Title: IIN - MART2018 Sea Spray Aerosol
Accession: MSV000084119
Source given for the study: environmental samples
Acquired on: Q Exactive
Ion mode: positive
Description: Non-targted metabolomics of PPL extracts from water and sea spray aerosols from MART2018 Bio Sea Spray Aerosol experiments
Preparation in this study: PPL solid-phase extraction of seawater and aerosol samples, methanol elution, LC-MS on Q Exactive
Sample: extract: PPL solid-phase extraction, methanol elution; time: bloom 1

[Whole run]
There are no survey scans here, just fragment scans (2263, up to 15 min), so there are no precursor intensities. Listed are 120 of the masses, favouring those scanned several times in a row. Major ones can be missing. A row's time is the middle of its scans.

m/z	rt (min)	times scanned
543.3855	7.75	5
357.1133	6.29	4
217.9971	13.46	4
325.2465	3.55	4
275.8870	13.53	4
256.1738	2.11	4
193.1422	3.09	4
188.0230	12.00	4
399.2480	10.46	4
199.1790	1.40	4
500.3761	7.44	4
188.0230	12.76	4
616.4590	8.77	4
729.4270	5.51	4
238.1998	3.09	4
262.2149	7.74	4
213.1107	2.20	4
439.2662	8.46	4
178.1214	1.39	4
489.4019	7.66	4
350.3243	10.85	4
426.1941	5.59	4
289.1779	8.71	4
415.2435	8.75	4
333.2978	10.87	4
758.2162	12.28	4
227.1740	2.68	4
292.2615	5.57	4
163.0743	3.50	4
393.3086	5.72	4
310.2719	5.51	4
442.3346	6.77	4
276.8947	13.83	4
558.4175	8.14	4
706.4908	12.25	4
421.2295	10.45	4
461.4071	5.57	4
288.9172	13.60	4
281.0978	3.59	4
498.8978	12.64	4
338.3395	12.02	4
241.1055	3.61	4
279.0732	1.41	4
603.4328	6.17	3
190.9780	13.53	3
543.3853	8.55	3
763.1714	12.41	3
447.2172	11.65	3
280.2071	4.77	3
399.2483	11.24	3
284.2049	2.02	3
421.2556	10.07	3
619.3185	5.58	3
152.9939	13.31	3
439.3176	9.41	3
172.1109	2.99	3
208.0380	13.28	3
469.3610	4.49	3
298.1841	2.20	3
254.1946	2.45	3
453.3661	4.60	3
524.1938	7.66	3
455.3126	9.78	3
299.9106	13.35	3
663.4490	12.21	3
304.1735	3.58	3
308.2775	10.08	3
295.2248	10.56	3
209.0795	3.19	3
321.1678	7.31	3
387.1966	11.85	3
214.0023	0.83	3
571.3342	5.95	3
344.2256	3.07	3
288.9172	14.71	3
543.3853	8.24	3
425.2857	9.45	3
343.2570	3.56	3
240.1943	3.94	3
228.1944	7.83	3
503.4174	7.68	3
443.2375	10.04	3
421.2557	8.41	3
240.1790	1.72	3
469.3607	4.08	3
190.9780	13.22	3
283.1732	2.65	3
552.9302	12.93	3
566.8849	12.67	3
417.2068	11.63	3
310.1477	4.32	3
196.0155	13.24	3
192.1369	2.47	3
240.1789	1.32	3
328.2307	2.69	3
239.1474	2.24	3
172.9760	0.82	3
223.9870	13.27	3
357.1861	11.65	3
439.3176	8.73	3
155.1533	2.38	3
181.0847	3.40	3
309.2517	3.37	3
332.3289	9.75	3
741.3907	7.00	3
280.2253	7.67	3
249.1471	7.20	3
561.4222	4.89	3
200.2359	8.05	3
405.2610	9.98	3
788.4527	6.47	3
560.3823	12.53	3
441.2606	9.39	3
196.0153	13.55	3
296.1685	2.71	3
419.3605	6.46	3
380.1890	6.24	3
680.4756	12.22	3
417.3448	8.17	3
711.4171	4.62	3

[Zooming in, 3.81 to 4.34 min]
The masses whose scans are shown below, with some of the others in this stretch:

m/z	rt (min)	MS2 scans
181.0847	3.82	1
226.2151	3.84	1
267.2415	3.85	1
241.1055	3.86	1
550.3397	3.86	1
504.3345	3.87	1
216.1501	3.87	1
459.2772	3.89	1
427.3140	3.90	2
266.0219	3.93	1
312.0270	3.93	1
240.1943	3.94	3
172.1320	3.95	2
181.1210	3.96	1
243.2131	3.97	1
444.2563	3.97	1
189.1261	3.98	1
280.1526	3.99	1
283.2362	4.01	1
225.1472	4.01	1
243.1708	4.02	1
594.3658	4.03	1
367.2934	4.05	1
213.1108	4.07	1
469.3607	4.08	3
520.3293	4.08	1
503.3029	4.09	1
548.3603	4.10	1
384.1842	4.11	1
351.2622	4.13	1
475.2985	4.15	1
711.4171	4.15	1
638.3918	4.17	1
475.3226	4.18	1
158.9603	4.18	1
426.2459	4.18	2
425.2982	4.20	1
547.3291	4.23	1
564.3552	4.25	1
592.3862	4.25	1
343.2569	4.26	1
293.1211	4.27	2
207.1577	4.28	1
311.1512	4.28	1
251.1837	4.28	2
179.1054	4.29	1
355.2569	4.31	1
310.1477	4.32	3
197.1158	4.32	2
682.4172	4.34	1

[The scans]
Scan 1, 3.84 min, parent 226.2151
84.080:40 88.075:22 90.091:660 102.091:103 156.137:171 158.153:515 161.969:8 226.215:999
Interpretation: The ion is C14H28NO+.
Annotated peaks: m/z 226.215 precursor | m/z 158.153 C9H20NO+ loss of C5H8 | m/z 156.137 C9H18NO+ loss of C5H10 | m/z 102.091 C5H12NO+ | m/z 90.091 C4H12NO+ | m/z 84.080 C5H10N+

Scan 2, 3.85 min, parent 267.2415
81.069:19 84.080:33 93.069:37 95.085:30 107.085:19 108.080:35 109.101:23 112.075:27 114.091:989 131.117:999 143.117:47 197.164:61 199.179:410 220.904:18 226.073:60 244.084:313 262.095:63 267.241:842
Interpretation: Ion C16H31N2O+, likely [M+H]+ of C16H30N2O; structure open.
Annotated peaks: m/z 267.241 precursor | m/z 199.179 C11H23N2O+ loss of C5H8 | m/z 197.164 C11H21N2O+ loss of C5H10 | m/z 143.117 C7H15N2O+ | m/z 131.117 C6H15N2O+ | m/z 114.091 C6H12NO+

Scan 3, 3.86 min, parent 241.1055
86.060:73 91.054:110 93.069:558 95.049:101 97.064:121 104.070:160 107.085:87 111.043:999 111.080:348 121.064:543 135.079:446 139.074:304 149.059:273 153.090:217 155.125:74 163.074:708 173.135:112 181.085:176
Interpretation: Ion C12H17O5+, likely [M+H]+ of C12H16O5; structure open.
Annotated peaks: m/z 181.085 C10H13O3+ loss of C2H4O2 | m/z 163.074 C10H11O2+ loss of C2H6O3 | m/z 153.090 C9H13O2+ loss of C3H4O3 | m/z 149.059 C9H9O2+ loss of C3H8O3 | m/z 139.074 C8H11O2+ | m/z 135.079 C9H11O+ | m/z 121.064 C8H9O+ | m/z 111.080 C7H11O+ | m/z 111.043 C6H7O2+ | m/z 107.085 C8H11+ | m/z 97.064 C6H9O+ | m/z 95.049 C6H7O+ | m/z 93.069 C7H9+ | m/z 91.054 C7H7+

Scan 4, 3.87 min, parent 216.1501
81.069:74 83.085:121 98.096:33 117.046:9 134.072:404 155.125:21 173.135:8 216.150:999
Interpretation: Ion C12H23ClN+, likely [M+H]+ of C12H22ClN; structure open.
Candidates for C12H22ClN [M+H]+, with the chance of each: 2-chloro-N-cyclohexylcyclohexan-1-amine, ClC1CCCCC1NC1CCCCC1 0.36 | 4-chloro-N-cyclohexylcyclohexan-1-amine, ClC1CCC(NC2CCCCC2)CC1 0.06 | N-[(3-chlorocyclopentyl)methyl]cyclohexanamine, ClC1CCC(CNC2CCCCC2)C1 0.05 | N-[(2-chlorocyclopentyl)methyl]cyclohexanamine, ClC1CCCC1CNC1CCCCC1 0.04 | something else 0.49
Annotated peaks: m/z 216.150 precursor | m/z 134.072 C6H13ClN+ loss of C6H10 | m/z 98.096 C6H12N+ | m/z 83.085 C6H11+ | m/z 81.069 C6H9+

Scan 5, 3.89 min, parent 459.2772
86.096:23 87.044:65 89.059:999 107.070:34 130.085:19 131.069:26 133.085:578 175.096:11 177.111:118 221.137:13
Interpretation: Best structure, with high confidence: decaethylene glycol, OCCOCCOCCOCCOCCOCCOCCOCCOCCOCCO (C20H42O11, [M+H]+). Likely class: Organooxygen compounds.
Candidates for C20H42O11 [M+H]+, with the chance of each: decaethylene glycol, OCCOCCOCCOCCOCCOCCOCCOCCOCCOCCO 0.92 | something else 0.08
Annotated peaks: m/z 177.111 C8H17O4+ (piece *CCOCCOCCOCCO) | m/z 133.085 C6H13O3+ (piece *CCOCCOCCO) | m/z 89.059 C4H9O2+ (piece *CCOCCO) | m/z 87.044 C4H7O2+

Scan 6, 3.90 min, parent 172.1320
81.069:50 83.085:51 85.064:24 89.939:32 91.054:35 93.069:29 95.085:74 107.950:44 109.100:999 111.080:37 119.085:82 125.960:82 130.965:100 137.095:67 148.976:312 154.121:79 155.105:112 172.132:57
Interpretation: Ion C9H18NO2+, likely [M+NH4]+ of C9H14O2; structure open.
Annotated peaks: m/z 172.132 precursor | m/z 155.105 C9H15O2+ loss of NH3 | m/z 154.121 C9H16NO+ loss of H2O | m/z 137.095 C9H13O+ loss of H2O + NH3 | m/z 119.085 C9H11+ loss of 2 H2O + NH3 | m/z 109.100 C8H13+ loss of CH5NO2 | m/z 95.085 C7H11+ loss of C2H7NO2 | m/z 83.085 C6H11+ loss of C3H7NO2 | m/z 81.069 C6H9+ loss of C3H9NO2

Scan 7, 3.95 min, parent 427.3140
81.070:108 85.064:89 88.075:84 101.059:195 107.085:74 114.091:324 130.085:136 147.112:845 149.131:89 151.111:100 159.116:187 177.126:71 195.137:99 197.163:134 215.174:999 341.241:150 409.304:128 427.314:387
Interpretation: Ion C23H43N2O5+, likely [M+H]+ of C23H42N2O5; structure open.
Annotated peaks: m/z 427.314 precursor | m/z 409.304 C23H41N2O4+ loss of H2O | m/z 341.241 C18H33N2O4+ loss of C5H10O | m/z 215.174 C11H23N2O2+ | m/z 197.163 C11H21N2O+ | m/z 195.137 C12H19O2+ | m/z 177.126 C12H17O+ | m/z 159.116 C12H15+ | m/z 151.111 C10H15O+ | m/z 149.131 C11H17+ | m/z 147.112 C6H15N2O2+ | m/z 130.085 C6H12NO2+ | m/z 114.091 C6H12NO+ | m/z 107.085 C8H11+ | m/z 101.059 C5H9O2+ | m/z 88.075 C4H10NO+ | m/z 85.064 C5H9O+ | m/z 81.070 C6H9+

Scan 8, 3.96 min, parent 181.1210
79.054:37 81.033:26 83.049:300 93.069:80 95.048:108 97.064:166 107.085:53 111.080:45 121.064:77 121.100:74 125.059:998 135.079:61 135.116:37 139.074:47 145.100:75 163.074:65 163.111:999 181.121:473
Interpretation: Ion C11H17O2+, likely [M+H]+ of C11H16O2; structure open.
Candidates for C11H16O2 [M+H]+, with the chance of each: 3-methyl-1-(7-oxabicyclo[2.2.1]heptan-2-yl)but-2-en-1-one, CC(C)=CC(=O)C1CC2CCC1O2 0.10 | 2,2-dimethyl-5,6,7,8-tetrahydro-3H-chromen-4-one, CC1(C)CC(=O)C2=C(CCCC2)O1 0.06 | CC(C)=CC(=O)CC1CCCC1=O (in silico) 0.03 | something else 0.81
Annotated peaks: m/z 181.121 precursor | m/z 163.111 C11H15O+ loss of H2O | m/z 145.100 C11H13+ loss of 2 H2O | m/z 139.074 C8H11O2+ loss of C3H6 | m/z 135.079 C9H11O+ loss of C2H6O | m/z 125.059 C7H9O2+ loss of C4H8 | m/z 121.100 C9H13+ loss of C2H4O2 | m/z 121.064 C8H9O+ loss of C3H8O | m/z 111.080 C7H11O+ loss of C4H6O | m/z 107.085 C8H11+ loss of C3H6O2 | m/z 97.064 C6H9O+ loss of C5H8O | m/z 95.048 C6H7O+ loss of C5H10O | m/z 93.069 C7H9+ loss of C4H8O2 | m/z 83.049 C5H7O+ loss of C6H10O

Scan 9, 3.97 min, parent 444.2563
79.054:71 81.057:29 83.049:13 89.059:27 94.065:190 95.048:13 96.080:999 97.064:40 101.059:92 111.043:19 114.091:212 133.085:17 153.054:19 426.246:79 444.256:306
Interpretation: Tentative composition C22H38NO8+.
Annotated peaks: m/z 444.256 precursor | m/z 426.246 C22H36NO7+ loss of H2O | m/z 114.091 C6H12NO+ | m/z 101.059 C5H9O2+ | m/z 97.064 C6H9O+ | m/z 96.080 C6H10N+ | m/z 94.065 C6H8N+ | m/z 79.054 C6H7+

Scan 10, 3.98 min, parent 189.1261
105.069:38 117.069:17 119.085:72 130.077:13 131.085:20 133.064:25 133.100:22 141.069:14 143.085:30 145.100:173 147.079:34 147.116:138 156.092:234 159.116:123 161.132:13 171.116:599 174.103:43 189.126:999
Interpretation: The ion is C13H17O+.
Annotated peaks: m/z 189.126 precursor | m/z 171.116 C13H15+ loss of H2O | m/z 159.116 C12H15+ loss of CH2O | m/z 156.092 C12H12+• | m/z 147.116 C11H15+ loss of C2H2O | m/z 147.079 C10H11O+ loss of C3H6 | m/z 145.100 C11H13+ loss of C2H4O | m/z 143.085 C11H11+ loss of C2H6O | m/z 133.064 C9H9O+ loss of C4H8 | m/z 119.085 C9H11+ loss of C4H6O | m/z 105.069 C8H9+ loss of C5H8O

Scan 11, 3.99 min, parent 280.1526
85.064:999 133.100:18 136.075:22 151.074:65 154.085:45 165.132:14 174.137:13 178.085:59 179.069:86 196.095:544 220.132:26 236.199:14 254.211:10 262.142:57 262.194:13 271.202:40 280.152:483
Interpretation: The ion is C15H22NO4+.
Annotated peaks: m/z 280.152 precursor | m/z 262.142 C15H20NO3+ loss of H2O | m/z 196.095 C10H14NO3+ loss of C5H8O | m/z 179.069 C10H11O3+ | m/z 178.085 C10H12NO2+ | m/z 154.085 C8H12NO2+ | m/z 151.074 C9H11O2+ | m/z 85.064 C5H9O+

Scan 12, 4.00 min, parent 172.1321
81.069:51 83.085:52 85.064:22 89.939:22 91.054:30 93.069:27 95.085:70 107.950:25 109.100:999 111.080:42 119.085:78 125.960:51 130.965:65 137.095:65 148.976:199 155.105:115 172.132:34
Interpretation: The ion is C9H18NO2+.
Annotated peaks: m/z 172.132 precursor | m/z 155.105 C9H15O2+ loss of NH3 | m/z 137.095 C9H13O+ loss of H2O + NH3 | m/z 119.085 C9H11+ loss of 2 H2O + NH3 | m/z 111.080 C7H11O+ loss of C2H7NO | m/z 109.100 C8H13+ loss of CH5NO2 | m/z 95.085 C7H11+ loss of C2H7NO2 | m/z 83.085 C6H11+ loss of C3H7NO2 | m/z 81.069 C6H9+ loss of C3H9NO2

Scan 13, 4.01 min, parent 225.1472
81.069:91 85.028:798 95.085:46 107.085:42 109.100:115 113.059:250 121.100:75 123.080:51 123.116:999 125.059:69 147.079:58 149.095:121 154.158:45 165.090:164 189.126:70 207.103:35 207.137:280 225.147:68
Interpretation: The ion is C13H21O3+.
Annotated peaks: m/z 225.147 precursor | m/z 207.137 C13H19O2+ loss of H2O | m/z 189.126 C13H17O+ loss of 2 H2O | m/z 165.090 C10H13O2+ loss of C3H8O | m/z 149.095 C10H13O+ loss of C3H8O2 | m/z 147.079 C10H11O+ | m/z 125.059 C7H9O2+ | m/z 123.116 C9H15+ | m/z 123.080 C8H11O+ | m/z 121.100 C9H13+ | m/z 113.059 C6H9O2+ | m/z 109.100 C8H13+ | m/z 107.085 C8H11+ | m/z 95.085 C7H11+ | m/z 85.028 C4H5O2+ | m/z 81.069 C6H9+

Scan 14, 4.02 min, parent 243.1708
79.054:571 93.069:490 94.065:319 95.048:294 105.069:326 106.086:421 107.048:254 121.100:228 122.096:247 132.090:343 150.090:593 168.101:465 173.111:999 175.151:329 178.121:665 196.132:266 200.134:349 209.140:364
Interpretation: Small ions: 168.101 C9H14NO2+, 122.096 C8H12N+, 121.100 C9H13+, 107.048 C7H7O+, 106.086 C4H12NO2+, 105.069 C8H9+, 95.048 C6H7O+, 94.065 C6H8N+, 93.069 C7H9+, 79.054 C6H7+. No formula scored well. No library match.

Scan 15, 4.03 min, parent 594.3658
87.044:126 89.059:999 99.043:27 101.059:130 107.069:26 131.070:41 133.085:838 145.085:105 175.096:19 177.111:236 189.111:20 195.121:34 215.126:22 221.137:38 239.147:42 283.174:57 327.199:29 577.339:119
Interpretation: Level 3: related to the [M+NH4]+ ion of dodecaethylene glycol, OCCOCCOCCOCCOCCOCCOCCOCCOCCOCCOCCOCCO, with +CH2O (+30.0106 Da). So [M+NH4]+ of C25H52O14. The link is tentative.
Annotated peaks: m/z 577.339 C25H53O14+ loss of NH3 | m/z 221.137 C10H21O5+ | m/z 177.111 C8H17O4+ | m/z 175.096 C8H15O4+ | m/z 133.085 C6H13O3+ | m/z 131.070 C6H11O3+ | m/z 89.059 C4H9O2+ | m/z 87.044 C4H7O2+

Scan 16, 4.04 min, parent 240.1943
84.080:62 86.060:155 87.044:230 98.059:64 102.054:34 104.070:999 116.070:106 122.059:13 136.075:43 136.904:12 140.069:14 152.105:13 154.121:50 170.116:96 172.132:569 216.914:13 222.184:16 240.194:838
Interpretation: Ion C14H26NO2+, likely [M+H]+ of C14H25NO2; structure open.
Candidates for C14H25NO2 [M+H]+, with the chance of each: CC(C)=CCN(CC=C(C)C)CCCC(=O)O (in silico) 0.11 | something else 0.89
Annotated peaks: m/z 240.194 precursor | m/z 172.132 C9H18NO2+ loss of C5H8 | m/z 170.116 C9H16NO2+ loss of C5H10 | m/z 154.121 C9H16NO+ loss of C5H10O | m/z 116.070 C5H10NO2+ | m/z 104.070 C4H10NO2+ | m/z 98.059 C5H8NO+ | m/z 87.044 C4H7O2+ | m/z 86.060 C4H8NO+ | m/z 84.080 C5H10N+

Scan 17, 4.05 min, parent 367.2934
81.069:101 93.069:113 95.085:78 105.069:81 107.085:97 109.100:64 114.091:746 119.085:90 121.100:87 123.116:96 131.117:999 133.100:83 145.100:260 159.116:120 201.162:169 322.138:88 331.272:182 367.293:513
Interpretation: Ion C21H39N2O3+; neutral C21H38N2O3, RDBE 4; structure open.
Annotated peaks: m/z 367.293 precursor | m/z 331.272 C21H35N2O+ loss of 2 H2O | m/z 201.162 C15H21+ | m/z 159.116 C12H15+ | m/z 145.100 C11H13+ | m/z 133.100 C10H13+ | m/z 131.117 C6H15N2O+ | m/z 123.116 C9H15+ | m/z 121.100 C9H13+ | m/z 119.085 C9H11+ | m/z 114.091 C6H12NO+ | m/z 109.100 C8H13+ | m/z 107.085 C8H11+ | m/z 105.069 C8H9+ | m/z 95.085 C7H11+ | m/z 93.069 C7H9+ | m/z 81.069 C6H9+

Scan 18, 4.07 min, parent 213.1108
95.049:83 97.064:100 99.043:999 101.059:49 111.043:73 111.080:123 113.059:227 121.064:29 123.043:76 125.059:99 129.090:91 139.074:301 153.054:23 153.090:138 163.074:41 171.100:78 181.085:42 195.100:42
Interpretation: Ion C11H17O4+, likely [M+H]+ of C11H16O4; structure open.
Annotated peaks: m/z 195.100 C11H15O3+ loss of H2O | m/z 181.085 C10H13O3+ loss of CH4O | m/z 171.100 C9H15O3+ loss of C2H2O | m/z 163.074 C10H11O2+ | m/z 153.090 C9H13O2+ loss of C2H4O2 | m/z 139.074 C8H11O2+ loss of C3H6O2 | m/z 129.090 C7H13O2+ loss of C4H4O2 | m/z 125.059 C7H9O2+ loss of C4H8O2 | m/z 123.043 C7H7O2+ loss of C4H10O2 | m/z 113.059 C6H9O2+ | m/z 111.080 C7H11O+ | m/z 111.043 C6H7O2+ | m/z 101.059 C5H9O2+ | m/z 99.043 C5H7O2+ | m/z 97.064 C6H9O+ | m/z 95.049 C6H7O+

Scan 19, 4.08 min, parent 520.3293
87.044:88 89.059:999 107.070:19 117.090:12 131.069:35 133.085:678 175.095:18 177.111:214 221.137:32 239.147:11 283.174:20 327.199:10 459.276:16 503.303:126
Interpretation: C22H46O12, seen as [M+NH4]+. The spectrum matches undecaethylene glycol, C(COCCOCCOCCOCCOCCOCCOCCOCCOCCO)OCCO (MSI level 2).
Annotated peaks: m/z 503.303 C22H47O12+ loss of NH3 | m/z 221.137 C10H21O5+ (piece *CCOCCOCCOCCOCCO) | m/z 177.111 C8H17O4+ (piece *CCOCCOCCOCCO) | m/z 175.095 C8H15O4+ | m/z 133.085 C6H13O3+ (piece *CCOCCOCCO) | m/z 131.069 C6H11O3+ | m/z 89.059 C4H9O2+ (piece *CCOCCO) | m/z 87.044 C4H7O2+

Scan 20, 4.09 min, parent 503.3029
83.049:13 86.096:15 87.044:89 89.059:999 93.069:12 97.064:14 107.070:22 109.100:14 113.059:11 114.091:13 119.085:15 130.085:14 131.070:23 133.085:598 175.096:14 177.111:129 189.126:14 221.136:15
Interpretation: Elutes with scan 19, and the two masses fit one molecule, C22H46O12, as [M+NH4]+ there and [M+H]+ here. Neutral formula C22H46O12 ([M+H]+); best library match undecaethylene glycol, SMILES OCCOCCOCCOCCOCCOCCOCCOCCOCCOCCOCCO. No standard was run, so an isomer is possible. Belongs to Organic oxygen compounds / Organooxygen compounds.
Annotated peaks: m/z 221.136 C10H21O5+ (piece *CCOCCOCCOCCOCCO) | m/z 177.111 C8H17O4+ (piece *CCOCCOCCOCCO) | m/z 175.096 C8H15O4+ | m/z 133.085 C6H13O3+ (piece *CCOCCOCCO) | m/z 131.070 C6H11O3+ | m/z 107.070 C4H11O3+ (piece *OCCOCCO) | m/z 89.059 C4H9O2+ (piece *CCOCCO) | m/z 87.044 C4H7O2+

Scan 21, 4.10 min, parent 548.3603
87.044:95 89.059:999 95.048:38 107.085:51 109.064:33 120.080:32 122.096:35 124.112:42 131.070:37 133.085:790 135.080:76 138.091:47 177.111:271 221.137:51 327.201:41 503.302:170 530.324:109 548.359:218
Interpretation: Ion C24H54NO12+, likely [M+NH4]+ of C24H50O12; structure open.
Candidates for C24H50O12 [M+NH4]+, with the chance of each: CCOCCOCCOCCOCCOCCOCCOCCOCCOCCOCCOCCO (in silico) 0.13 | something else 0.87
Annotated peaks: m/z 548.359 precursor | m/z 503.302 C22H47O12+ loss of C2H7N | m/z 221.137 C10H21O5+ | m/z 177.111 C8H17O4+ | m/z 135.080 C9H11O+ | m/z 133.085 C6H13O3+ | m/z 107.085 C8H11+ | m/z 89.059 C4H9O2+ | m/z 87.044 C4H7O2+

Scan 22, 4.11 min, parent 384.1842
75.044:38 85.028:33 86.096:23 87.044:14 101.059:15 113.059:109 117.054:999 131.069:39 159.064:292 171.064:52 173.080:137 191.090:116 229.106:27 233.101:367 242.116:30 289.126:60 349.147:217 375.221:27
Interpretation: Ion C15H30NO10+, likely [M+NH4]+ of C15H26O10; structure open. Likely class: Glycerolipids.
Candidates for C15H26O10 [M+NH4]+, with the chance of each: CC(=O)OCC(O)COCC(COCC(O)COC(C)=O)OC(C)=O 0.13 | something else 0.87
Annotated peaks: m/z 349.147 C15H25O9+ loss of H2O + NH3 | m/z 289.126 C13H21O7+ | m/z 233.101 C10H17O6+ | m/z 191.090 C8H15O5+ | m/z 173.080 C8H13O4+ | m/z 171.064 C8H11O4+ | m/z 159.064 C7H11O4+ | m/z 117.054 C5H9O3+ | m/z 113.059 C6H9O2+

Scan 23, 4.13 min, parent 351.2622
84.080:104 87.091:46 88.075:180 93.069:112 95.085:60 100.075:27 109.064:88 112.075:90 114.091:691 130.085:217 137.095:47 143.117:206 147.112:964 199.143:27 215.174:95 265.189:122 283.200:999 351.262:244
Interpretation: Losses from the precursor: C5H8 to 283.200. Formula candidates: C20H35N2O3+, score 0.79. The first would be C20H34N2O3 as [M+H]+. If C20H35N2O3+: fragments: 283.200 C15H27N2O3+, 265.189 C15H25N2O2+, 215.174 C11H23N2O2+, 147.112 C6H15N2O2+, 143.117 C7H15N2O+, 137.095 C9H13O+, 130.085 C6H12NO2+, 114.091 C6H12NO+, 112.075 C6H10NO+, 109.064 C7H9O+, 95.085 C7H11+, 93.069 C7H9+, 88.075 C4H10NO+, 87.091 C4H11N2+, 84.080 C5H10N+. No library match.

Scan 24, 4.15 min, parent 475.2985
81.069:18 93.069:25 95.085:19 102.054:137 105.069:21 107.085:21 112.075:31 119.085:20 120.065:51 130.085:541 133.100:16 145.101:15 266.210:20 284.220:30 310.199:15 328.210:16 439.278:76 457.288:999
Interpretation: Tentative composition C23H43N2O8+.
Annotated peaks: m/z 457.288 C23H41N2O7+ loss of H2O | m/z 439.278 C23H39N2O6+ loss of 2 H2O | m/z 130.085 C6H12NO2+ | m/z 120.065 C4H10NO3+ | m/z 102.054 C4H8NO2+

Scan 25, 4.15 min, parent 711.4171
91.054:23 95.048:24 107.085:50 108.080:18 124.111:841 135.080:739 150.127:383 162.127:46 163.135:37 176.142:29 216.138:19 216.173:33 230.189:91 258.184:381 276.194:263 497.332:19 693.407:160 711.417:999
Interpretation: Losses from the precursor: H2O to 693.407. Formula candidates: C40H59N2O9+, score 0.68. The first would be C40H58N2O9 as [M+H]+. If C40H59N2O9+: assigned ions: 693.407 C40H57N2O8+, 276.194 C17H26NO2+, 258.184 C17H24NO+, 230.189 C16H24N+, 162.127 C11H16N+, 150.127 C10H16N+, 135.080 C9H11O+, 124.111 C8H14N+, 107.085 C8H11+. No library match.

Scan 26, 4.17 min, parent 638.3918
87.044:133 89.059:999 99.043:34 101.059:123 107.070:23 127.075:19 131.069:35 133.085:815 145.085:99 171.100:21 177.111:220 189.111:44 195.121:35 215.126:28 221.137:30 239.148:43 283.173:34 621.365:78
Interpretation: Ion C27H60NO15+, likely [M+NH4]+ of C27H56O15; structure open. Likely class: Glycerolipids.
Candidates for C27H56O15 [M+NH4]+, with the chance of each: OCCOCCOCCOCCOCCOCCOCCOCCOCCOCCOCCOCOCCOCCO 0.11 | OCCOCCOCCOCCOCCOCCOCC(O)COCCOCCOCCOCCOCCOCCO (in silico) 0.10 | something else 0.79
Annotated peaks: m/z 621.365 C27H57O15+ loss of NH3 | m/z 239.148 C10H23O6+ | m/z 189.111 C9H17O4+ | m/z 177.111 C8H17O4+ | m/z 145.085 C7H13O3+ | m/z 133.085 C6H13O3+ | m/z 101.059 C5H9O2+ | m/z 89.059 C4H9O2+ | m/z 87.044 C4H7O2+

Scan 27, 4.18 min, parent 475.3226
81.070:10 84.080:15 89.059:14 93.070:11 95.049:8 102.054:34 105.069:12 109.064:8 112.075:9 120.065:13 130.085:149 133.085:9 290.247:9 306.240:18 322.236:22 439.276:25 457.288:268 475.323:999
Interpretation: [M+Na]+ of C24H44N4O4; best candidate, uncertain: O=C1CCCCCNC(=O)CCCCCNC(=O)CCCCCNC(=O)CCCCCN1. Another ion of the same compound would help confirm this.
Annotated peaks: m/z 475.323 precursor | m/z 322.236 C19H32NO3+ | m/z 306.240 C19H32NO2+ | m/z 130.085 C6H12NO2+ | m/z 120.065 C4H10NO3+ | m/z 105.069 C8H9+ | m/z 102.054 C4H8NO2+ | m/z 93.070 C7H9+ | m/z 84.080 C5H10N+

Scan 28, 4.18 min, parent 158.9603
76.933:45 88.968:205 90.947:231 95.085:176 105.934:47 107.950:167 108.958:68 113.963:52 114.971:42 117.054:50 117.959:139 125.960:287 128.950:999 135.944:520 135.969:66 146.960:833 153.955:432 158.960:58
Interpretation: Reads as inorganic or metal-containing ion.

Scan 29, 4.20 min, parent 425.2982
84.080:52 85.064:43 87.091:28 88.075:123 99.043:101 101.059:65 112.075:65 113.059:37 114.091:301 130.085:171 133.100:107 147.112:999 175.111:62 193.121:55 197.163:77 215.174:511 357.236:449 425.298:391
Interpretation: Ion C23H41N2O5+, likely [M+H]+ of C23H40N2O5; structure open.
Annotated peaks: m/z 425.298 precursor | m/z 357.236 C18H33N2O5+ loss of C5H8 | m/z 215.174 C11H23N2O2+ | m/z 197.163 C11H21N2O+ | m/z 193.121 C12H17O2+ | m/z 175.111 C12H15O+ | m/z 147.112 C6H15N2O2+ | m/z 133.100 C10H13+ | m/z 130.085 C6H12NO2+ | m/z 114.091 C6H12NO+ | m/z 112.075 C6H10NO+ | m/z 101.059 C5H9O2+ | m/z 99.043 C5H7O2+ | m/z 88.075 C4H10NO+ | m/z 85.064 C5H9O+ | m/z 84.080 C5H10N+

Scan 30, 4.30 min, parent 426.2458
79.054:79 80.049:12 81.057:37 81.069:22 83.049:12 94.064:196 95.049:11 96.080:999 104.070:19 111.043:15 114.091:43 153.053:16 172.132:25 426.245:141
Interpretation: Precursor ion composition C22H36NO7+; no structure assigned.
Annotated peaks: m/z 426.245 precursor | m/z 79.054 C6H7+

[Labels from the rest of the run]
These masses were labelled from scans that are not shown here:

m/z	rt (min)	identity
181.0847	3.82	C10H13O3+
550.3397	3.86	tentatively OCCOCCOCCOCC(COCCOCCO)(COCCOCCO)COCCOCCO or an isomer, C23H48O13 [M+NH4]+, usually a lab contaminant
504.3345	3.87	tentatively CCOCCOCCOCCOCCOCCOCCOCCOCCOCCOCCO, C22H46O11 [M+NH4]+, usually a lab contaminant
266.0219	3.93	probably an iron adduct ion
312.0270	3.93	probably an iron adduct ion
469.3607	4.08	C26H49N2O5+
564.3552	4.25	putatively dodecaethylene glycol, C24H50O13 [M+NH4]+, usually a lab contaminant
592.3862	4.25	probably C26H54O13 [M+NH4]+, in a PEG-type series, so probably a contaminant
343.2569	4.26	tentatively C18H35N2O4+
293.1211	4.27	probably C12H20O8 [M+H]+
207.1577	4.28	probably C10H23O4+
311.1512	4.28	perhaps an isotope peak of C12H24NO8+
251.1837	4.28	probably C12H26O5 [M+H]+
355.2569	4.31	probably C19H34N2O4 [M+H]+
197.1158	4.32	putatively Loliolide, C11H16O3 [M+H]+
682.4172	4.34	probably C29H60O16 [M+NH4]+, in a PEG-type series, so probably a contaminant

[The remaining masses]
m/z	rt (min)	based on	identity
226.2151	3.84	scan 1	C14H28NO+
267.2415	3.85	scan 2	probably C16H30N2O [M+H]+
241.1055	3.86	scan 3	probably C12H16O5 [M+H]+
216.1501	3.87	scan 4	probably C12H22ClN [M+H]+
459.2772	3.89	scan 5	decaethylene glycol, C20H42O11 [M+H]+, usually a lab contaminant
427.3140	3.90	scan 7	probably C23H42N2O5 [M+H]+
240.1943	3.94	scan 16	probably C14H25NO2 [M+H]+
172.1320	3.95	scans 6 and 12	probably C9H14O2 [M+NH4]+
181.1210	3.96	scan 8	probably C11H16O2 [M+H]+
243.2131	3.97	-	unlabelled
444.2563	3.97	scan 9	tentatively C22H38NO8+
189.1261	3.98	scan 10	C13H17O+
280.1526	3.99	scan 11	C15H22NO4+
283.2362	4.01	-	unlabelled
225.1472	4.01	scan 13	C13H21O3+
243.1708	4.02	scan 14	unlabelled
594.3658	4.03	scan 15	probably C25H52O14 [M+NH4]+, in a PEG-type series, so probably a contaminant
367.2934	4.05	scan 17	C21H39N2O3+
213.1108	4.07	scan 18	probably C11H16O4 [M+H]+
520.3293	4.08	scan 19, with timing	probably [M+NH4]+ of the molecule that gives 503.3029 (putatively undecaethylene glycol), usually a lab contaminant
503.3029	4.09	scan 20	putatively undecaethylene glycol, C22H46O12 [M+H]+, usually a lab contaminant
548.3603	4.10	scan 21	probably C24H50O12 [M+NH4]+, in a PEG-type series, so probably a contaminant
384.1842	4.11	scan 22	probably C15H26O10 [M+NH4]+
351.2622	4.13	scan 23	unlabelled
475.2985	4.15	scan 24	tentatively C23H43N2O8+
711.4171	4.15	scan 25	unlabelled
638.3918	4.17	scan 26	probably C27H56O15 [M+NH4]+, in a PEG-type series, so probably a contaminant
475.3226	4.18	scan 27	tentatively O=C1CCCCCNC(=O)CCCCCNC(=O)CCCCCNC(=O)CCCCCN1, C24H44N4O4 [M+Na]+, usually a lab contaminant
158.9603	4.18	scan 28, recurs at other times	probably an inorganic or metal-containing ion (perhaps background, or a peak's tail)
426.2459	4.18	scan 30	C22H36NO7+
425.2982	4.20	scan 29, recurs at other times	probably C23H40N2O5 [M+H]+ (perhaps background, or a peak's tail)
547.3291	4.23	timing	probably [M+H]+ of the molecule that gives 564.3552 (putatively dodecaethylene glycol), usually a lab contaminant
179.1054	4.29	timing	probably [M+H-H2O]+ of the molecule that gives 197.1158 (putatively Loliolide)
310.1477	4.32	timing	probably [M+NH4]+ of the molecule that gives 293.1211 (C12H20O8)

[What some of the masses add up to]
- At 4.09 min, 2 masses probably come from one molecule, putatively undecaethylene glycol (C22H46O12), usually a lab contaminant: 503.3029 [M+H]+ and 520.3293 [M+NH4]+.
- At 4.25 min, 2 masses probably come from one molecule, putatively dodecaethylene glycol (C24H50O13), usually a lab contaminant: 564.3552 [M+NH4]+ and 547.3291 [M+H]+.
- At 4.27 min, 2 masses probably come from one molecule, C12H20O8: 293.1211 [M+H]+ and 310.1477 [M+NH4]+.
- At 4.32 min, 2 masses probably come from one molecule, putatively Loliolide (C11H16O3): 197.1158 [M+H]+ and 179.1054 [M+H-H2O]+.